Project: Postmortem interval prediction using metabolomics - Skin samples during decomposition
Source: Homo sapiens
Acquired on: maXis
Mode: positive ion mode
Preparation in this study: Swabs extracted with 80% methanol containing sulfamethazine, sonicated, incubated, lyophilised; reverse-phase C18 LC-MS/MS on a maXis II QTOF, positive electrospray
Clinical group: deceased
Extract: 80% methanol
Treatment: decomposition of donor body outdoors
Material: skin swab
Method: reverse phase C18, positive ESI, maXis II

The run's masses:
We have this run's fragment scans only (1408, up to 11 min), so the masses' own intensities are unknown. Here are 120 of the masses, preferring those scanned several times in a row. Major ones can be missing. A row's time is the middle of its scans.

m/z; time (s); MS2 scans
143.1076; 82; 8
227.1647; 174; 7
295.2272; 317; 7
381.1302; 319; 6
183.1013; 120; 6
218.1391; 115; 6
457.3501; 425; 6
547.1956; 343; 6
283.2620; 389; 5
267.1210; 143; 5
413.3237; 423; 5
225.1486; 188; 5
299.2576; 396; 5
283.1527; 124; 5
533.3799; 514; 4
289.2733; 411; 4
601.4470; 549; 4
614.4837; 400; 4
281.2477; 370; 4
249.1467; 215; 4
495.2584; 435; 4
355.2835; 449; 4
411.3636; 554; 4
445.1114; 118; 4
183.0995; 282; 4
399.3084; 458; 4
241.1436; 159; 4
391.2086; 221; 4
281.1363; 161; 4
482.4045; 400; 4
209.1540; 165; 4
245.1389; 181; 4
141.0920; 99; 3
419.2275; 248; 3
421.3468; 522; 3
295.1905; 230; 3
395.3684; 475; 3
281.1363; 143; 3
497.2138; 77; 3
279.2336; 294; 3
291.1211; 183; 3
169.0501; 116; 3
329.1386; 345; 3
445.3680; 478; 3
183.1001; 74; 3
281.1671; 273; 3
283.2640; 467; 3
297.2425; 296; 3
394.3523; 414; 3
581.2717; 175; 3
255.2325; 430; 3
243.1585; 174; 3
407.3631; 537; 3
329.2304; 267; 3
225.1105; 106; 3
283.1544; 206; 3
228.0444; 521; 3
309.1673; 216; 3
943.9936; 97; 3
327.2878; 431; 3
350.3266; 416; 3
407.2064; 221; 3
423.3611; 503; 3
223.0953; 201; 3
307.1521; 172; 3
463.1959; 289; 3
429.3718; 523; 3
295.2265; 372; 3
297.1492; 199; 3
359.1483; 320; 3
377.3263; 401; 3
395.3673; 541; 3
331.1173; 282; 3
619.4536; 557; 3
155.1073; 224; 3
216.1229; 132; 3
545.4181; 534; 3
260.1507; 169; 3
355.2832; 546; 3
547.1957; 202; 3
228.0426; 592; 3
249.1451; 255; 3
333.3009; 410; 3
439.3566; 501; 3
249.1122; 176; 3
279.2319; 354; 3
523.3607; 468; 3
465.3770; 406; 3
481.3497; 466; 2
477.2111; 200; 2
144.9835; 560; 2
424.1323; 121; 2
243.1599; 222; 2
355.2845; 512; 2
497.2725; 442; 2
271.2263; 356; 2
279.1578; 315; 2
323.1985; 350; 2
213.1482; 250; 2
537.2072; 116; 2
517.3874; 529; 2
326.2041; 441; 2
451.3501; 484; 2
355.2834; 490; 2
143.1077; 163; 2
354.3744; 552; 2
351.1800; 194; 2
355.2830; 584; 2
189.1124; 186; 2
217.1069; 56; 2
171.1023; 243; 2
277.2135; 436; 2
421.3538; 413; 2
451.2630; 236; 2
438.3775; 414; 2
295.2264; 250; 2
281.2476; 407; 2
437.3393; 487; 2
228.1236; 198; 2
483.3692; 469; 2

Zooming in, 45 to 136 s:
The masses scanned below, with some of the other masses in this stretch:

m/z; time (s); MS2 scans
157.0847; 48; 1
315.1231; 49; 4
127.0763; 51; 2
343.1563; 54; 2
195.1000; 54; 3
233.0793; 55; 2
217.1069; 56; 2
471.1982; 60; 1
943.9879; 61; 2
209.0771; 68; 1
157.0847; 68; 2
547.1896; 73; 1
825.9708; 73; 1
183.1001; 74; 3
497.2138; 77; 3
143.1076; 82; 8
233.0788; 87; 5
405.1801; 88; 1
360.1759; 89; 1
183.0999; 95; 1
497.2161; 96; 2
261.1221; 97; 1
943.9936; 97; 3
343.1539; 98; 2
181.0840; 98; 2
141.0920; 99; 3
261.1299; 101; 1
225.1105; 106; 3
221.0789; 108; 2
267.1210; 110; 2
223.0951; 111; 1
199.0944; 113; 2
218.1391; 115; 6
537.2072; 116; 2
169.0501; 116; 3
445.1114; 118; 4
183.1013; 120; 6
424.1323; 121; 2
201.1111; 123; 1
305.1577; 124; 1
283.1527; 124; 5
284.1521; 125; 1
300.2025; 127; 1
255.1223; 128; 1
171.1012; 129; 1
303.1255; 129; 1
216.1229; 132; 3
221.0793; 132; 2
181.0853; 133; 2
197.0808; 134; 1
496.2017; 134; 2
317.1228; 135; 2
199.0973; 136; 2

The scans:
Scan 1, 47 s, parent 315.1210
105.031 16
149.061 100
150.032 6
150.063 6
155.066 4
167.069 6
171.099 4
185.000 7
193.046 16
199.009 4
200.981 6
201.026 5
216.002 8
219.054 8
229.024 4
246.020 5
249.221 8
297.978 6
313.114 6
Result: Likely Diethylene glycol dibenzoate, O=C(OCCOCCOC(=O)c1ccccc1)c1ccccc1 (C18H18O5, [M+H]+). Confidence 0.76.
Structure candidates for C18H18O5 [M+H]+, most likely first: Diethylene glycol dibenzoate, O=C(OCCOCCOC(=O)c1ccccc1)c1ccccc1 (0.76); not listed (0.24)
Assigned peaks: 167.069 C9H11O3+ (C9H8O2 lost); 149.061 C9H9O2+ (C9H10O3 lost)

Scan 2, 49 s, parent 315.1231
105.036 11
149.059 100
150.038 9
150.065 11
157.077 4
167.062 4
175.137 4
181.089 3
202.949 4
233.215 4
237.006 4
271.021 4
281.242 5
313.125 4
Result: Likely Diethylene glycol dibenzoate, O=C(OCCOCCOC(=O)c1ccccc1)c1ccccc1 (C18H18O5, [M+H]+). This scan alone may not settle the call. Confidence 0.87.
Structure candidates for C18H18O5 [M+H]+, most likely first: Diethylene glycol dibenzoate, O=C(OCCOCCOC(=O)c1ccccc1)c1ccccc1 (0.87); not listed (0.13)
Assigned peaks: 149.059 C9H9O2+ (C9H10O3 lost)

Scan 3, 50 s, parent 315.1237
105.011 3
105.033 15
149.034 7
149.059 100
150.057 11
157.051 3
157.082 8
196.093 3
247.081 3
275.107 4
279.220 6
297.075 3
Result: Tentatively Diethylene glycol dibenzoate, O=C(OCCOCCOC(=O)c1ccccc1)c1ccccc1 (C18H18O5, [M+H]+). This scan alone may not settle the call. Confidence 0.52.
Structure candidates for C18H18O5 [M+H]+, most likely first: Diethylene glycol dibenzoate, O=C(OCCOCCOC(=O)c1ccccc1)c1ccccc1 (0.52); not listed (0.48)
Assigned peaks: 149.059 C9H9O2+ (C9H10O3 lost); 105.033 C7H5O+

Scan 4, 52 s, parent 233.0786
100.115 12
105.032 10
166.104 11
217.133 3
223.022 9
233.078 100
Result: The ion is C11H14NaO4+. Another ion of the same compound would help confirm this.

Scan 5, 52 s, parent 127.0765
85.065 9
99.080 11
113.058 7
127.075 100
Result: Ion formula probably C7H11O2+. This scan alone may not settle the call. Confidence 0.72.
Structure candidates for C7H10O2 [M+H]+, most likely first: 5-methylhex-4-ene-2,3-dione, CC(=O)C(=O)C=C(C)C (0.14); 2-methyl-5-oxohex-2-enal, CC(=O)CC=C(C)C=O (0.05); CC1CC(C)C(=O)C1=O (0.04); 1-(1-methylcyclopropyl)propane-1,2-dione, CC(=O)C(=O)C1(C)CC1 (0.03); not listed (0.74)
Assigned peaks: 127.075 C7H11O2+ (precursor); 99.080 C6H11O+ (CO lost); 85.065 C5H9O+ (C2H2O lost)

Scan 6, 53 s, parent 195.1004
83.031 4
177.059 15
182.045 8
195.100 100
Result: Ion formula probably C11H15O3+. This scan alone may not settle the call.

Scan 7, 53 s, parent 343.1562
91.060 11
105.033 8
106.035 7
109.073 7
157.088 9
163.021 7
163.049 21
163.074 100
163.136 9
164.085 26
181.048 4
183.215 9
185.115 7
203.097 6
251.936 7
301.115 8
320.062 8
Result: Likely Di(propylene glycol) dibenzoate, CC(COCC(C)OC(=O)c1ccccc1)OC(=O)c1ccccc1 (C20H22O5, [M+H]+). This scan alone may not settle the call. Confidence 0.75.
Structure candidates for C20H22O5 [M+H]+, most likely first: Di(propylene glycol) dibenzoate, CC(COCC(C)OC(=O)c1ccccc1)OC(=O)c1ccccc1 (0.75); 3-(3-benzoyloxypropoxy)propyl benzoate, O=C(OCCCOCCCOC(=O)c1ccccc1)c1ccccc1 (0.06); 2-(2-benzoyloxypropoxy)propyl benzoate, CC(COC(=O)c1ccccc1)OCC(C)OC(=O)c1ccccc1 (0.05); not listed (0.14)
Assigned peaks: 181.048 C9H9O4+ (C11H14O lost); 163.074 C10H11O2+ (C10H12O3 lost); 105.033 C7H5O+ benzoyl

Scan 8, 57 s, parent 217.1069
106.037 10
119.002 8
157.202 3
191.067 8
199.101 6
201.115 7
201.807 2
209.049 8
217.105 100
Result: Ion formula probably C10H17O5+. Another ion of the same compound would help confirm this.

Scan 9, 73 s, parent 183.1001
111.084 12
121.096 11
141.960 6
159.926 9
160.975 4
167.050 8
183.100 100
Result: Ion formula probably C10H15O3+. This scan alone may not settle the call.

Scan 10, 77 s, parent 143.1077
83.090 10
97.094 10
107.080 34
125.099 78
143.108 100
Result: The ion is C8H15O2+. This scan alone may not settle the call.

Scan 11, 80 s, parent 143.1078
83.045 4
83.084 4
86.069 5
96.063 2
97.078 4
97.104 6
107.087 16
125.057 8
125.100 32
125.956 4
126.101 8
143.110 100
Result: Mass differences fit 2 H2O to 107.087, CH2O2 to 97.104.

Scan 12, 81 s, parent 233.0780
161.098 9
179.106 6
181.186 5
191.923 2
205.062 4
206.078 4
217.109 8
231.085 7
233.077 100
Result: The ion is C11H14NaO4+. Another ion of the same compound would help confirm this.

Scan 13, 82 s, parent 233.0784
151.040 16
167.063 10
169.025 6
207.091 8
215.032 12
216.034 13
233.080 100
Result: Ion formula probably C11H14NaO4+. Another ion of the same compound would help confirm this.

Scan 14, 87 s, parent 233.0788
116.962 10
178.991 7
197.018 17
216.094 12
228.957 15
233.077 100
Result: Ion formula probably C11H14NaO4+. Another ion of the same compound would help confirm this.

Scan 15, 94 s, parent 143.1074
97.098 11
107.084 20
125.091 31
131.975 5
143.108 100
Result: The ion is C8H15O2+. This scan alone may not settle the call.

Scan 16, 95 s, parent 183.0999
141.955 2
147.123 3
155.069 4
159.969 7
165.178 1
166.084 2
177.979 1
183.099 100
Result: Reads as inorganic or metal-containing ion. This scan alone may not settle the call. Confidence 0.78.

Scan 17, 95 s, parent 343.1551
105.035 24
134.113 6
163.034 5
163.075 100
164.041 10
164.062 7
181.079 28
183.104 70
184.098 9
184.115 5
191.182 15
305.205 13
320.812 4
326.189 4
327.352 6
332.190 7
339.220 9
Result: Tentatively Di(propylene glycol) dibenzoate, CC(COCC(C)OC(=O)c1ccccc1)OC(=O)c1ccccc1 or a related isomer (C20H22O5, [M+H]+). Confidence 0.60.
Structure candidates for C20H22O5 [M+H]+, most likely first: Di(propylene glycol) dibenzoate, CC(COCC(C)OC(=O)c1ccccc1)OC(=O)c1ccccc1 (0.30); 2-(2-benzoyloxypropoxy)propyl benzoate, CC(COC(=O)c1ccccc1)OCC(C)OC(=O)c1ccccc1 (0.20); 3-(3-benzoyloxypropoxy)propyl benzoate, O=C(OCCCOCCCOC(=O)c1ccccc1)c1ccccc1 (0.10); 3-(2-benzoyloxypropoxy)propyl benzoate, CC(COCCCOC(=O)c1ccccc1)OC(=O)c1ccccc1 (0.04); not listed (0.36)
Assigned peaks: 183.104 C10H15O3+ (C10H8O2 lost); 163.075 C10H11O2+ (C10H12O3 lost); 105.035 C7H5O+

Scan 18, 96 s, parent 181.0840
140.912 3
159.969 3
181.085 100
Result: Ion formula probably C10H13O3+. This scan alone may not settle the call.

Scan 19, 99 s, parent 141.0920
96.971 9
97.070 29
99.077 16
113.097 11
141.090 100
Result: The ion is C8H13O2+. This scan alone may not settle the call.

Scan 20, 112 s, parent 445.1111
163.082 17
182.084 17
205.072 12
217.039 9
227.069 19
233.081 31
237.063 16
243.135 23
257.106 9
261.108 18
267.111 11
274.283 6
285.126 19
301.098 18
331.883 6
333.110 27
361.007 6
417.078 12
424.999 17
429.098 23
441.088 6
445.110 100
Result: The ion is C20H22NaO10+. Another ion of the same compound would help confirm this.

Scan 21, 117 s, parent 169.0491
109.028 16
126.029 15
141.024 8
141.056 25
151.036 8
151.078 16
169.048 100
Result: Ion C8H9O4+, likely [M+H]+ of C8H8O4; structure open. Confidence 0.99.
Structure candidates for C8H8O4 [M+H]+, most likely first: 2,6-Dimethoxyquinone, COC1=CC(=O)C=C(OC)C1=O (0.45); (4-methoxy-6-oxocyclohexa-1,3-dien-1-yl) formate, COC1=CC=C(OC=O)C(=O)C1 (0.10); 2-hydroxy-5-methoxy-3-methylcyclohexa-2,5-diene-1,4-dione, COC1=CC(=O)C(O)=C(C)C1=O (0.06); not listed (0.39)
Assigned peaks: 169.048 C8H9O4+ (precursor); 141.056 C7H9O3+ (CO lost); 109.028 C6H5O2+ (C2H4O2 lost)

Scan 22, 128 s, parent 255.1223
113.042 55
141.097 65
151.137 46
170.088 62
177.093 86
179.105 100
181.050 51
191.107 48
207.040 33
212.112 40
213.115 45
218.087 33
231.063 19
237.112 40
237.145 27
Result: Mass differences fit H2O to 237.112, CH2O2 + H2O to 191.107.

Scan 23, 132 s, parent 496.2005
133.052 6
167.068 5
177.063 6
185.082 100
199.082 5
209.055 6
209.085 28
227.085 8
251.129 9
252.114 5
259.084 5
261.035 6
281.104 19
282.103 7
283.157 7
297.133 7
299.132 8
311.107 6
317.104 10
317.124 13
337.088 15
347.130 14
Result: The ion is C20H34NO13+. Confidence 0.97.
Assigned peaks: 347.130 C15H23O9+ (C5H11NO4 lost); 317.124 C14H21O8+ (C6H13NO5 lost); 317.104 C17H17O6+; 299.132 C11H23O9+ (C9H11NO4 lost); 297.133 C15H21O6+ (C5H13NO7 lost); 251.129 C14H19O4+; 227.085 C18H11+; 199.082 C6H15O7+; 185.082 C9H13O4+

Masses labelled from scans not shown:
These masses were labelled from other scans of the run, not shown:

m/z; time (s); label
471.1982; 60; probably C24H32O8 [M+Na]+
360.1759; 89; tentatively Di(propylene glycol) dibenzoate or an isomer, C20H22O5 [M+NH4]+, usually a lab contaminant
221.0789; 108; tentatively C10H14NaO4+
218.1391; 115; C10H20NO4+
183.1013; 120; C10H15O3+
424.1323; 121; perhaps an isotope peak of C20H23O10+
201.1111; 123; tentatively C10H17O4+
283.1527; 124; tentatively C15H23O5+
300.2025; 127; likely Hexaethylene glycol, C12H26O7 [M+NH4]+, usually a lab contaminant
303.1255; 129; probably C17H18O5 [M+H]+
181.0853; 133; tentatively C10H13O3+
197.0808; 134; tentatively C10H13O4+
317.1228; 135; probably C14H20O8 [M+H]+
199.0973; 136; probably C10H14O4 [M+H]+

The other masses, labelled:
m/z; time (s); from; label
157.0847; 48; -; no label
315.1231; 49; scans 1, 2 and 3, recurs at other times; likely Diethylene glycol dibenzoate, C18H18O5 [M+H]+, usually a lab contaminant (perhaps background, or a peak's tail)
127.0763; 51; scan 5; tentatively C7H11O2+
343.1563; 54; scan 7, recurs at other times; likely Di(propylene glycol) dibenzoate, C20H22O5 [M+H]+, usually a lab contaminant (perhaps background, or a peak's tail)
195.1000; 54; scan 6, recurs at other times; tentatively C11H15O3+ (perhaps background, or a peak's tail)
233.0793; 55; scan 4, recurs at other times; probably C11H14NaO4+ (perhaps background, or a peak's tail)
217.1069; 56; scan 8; tentatively C10H17O5+
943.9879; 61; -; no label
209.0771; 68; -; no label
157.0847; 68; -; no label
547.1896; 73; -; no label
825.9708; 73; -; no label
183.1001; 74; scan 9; tentatively C10H15O3+
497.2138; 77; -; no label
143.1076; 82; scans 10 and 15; probably C8H15O2+
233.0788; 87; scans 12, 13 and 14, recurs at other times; probably C11H14NaO4+ (perhaps background, or a peak's tail)
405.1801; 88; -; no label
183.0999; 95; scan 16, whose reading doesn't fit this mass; no label
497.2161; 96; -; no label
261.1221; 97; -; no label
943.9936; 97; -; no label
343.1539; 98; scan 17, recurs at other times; tentatively Di(propylene glycol) dibenzoate or an isomer, C20H22O5 [M+H]+, usually a lab contaminant (perhaps background, or a peak's tail)
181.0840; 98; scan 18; tentatively C10H13O3+
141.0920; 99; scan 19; probably C8H13O2+
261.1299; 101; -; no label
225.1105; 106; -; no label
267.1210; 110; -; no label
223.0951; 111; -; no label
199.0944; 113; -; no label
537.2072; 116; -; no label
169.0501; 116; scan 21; probably C8H8O4 [M+H]+
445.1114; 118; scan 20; probably C20H22NaO10+
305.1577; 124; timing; probably [M+Na]+ of the molecule that gives 300.2025 (likely Hexaethylene glycol), usually a lab contaminant
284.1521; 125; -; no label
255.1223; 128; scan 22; no label
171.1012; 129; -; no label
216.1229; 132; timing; probably [M+NH4]+ of the molecule that gives 199.0973 (C10H14O4)
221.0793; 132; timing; probably [M+Na]+ of the molecule that gives 199.0973 (C10H14O4)
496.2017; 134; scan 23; C20H34NO13+

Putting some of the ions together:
- At 127 s, 2 masses probably come from one molecule, likely Hexaethylene glycol (C12H26O7), usually a lab contaminant: 300.2025 [M+NH4]+ and 305.1577 [M+Na]+.
- At 136 s, 3 masses probably come from one molecule, C10H14O4: 199.0973 [M+H]+, 221.0793 [M+Na]+ and 216.1229 [M+NH4]+.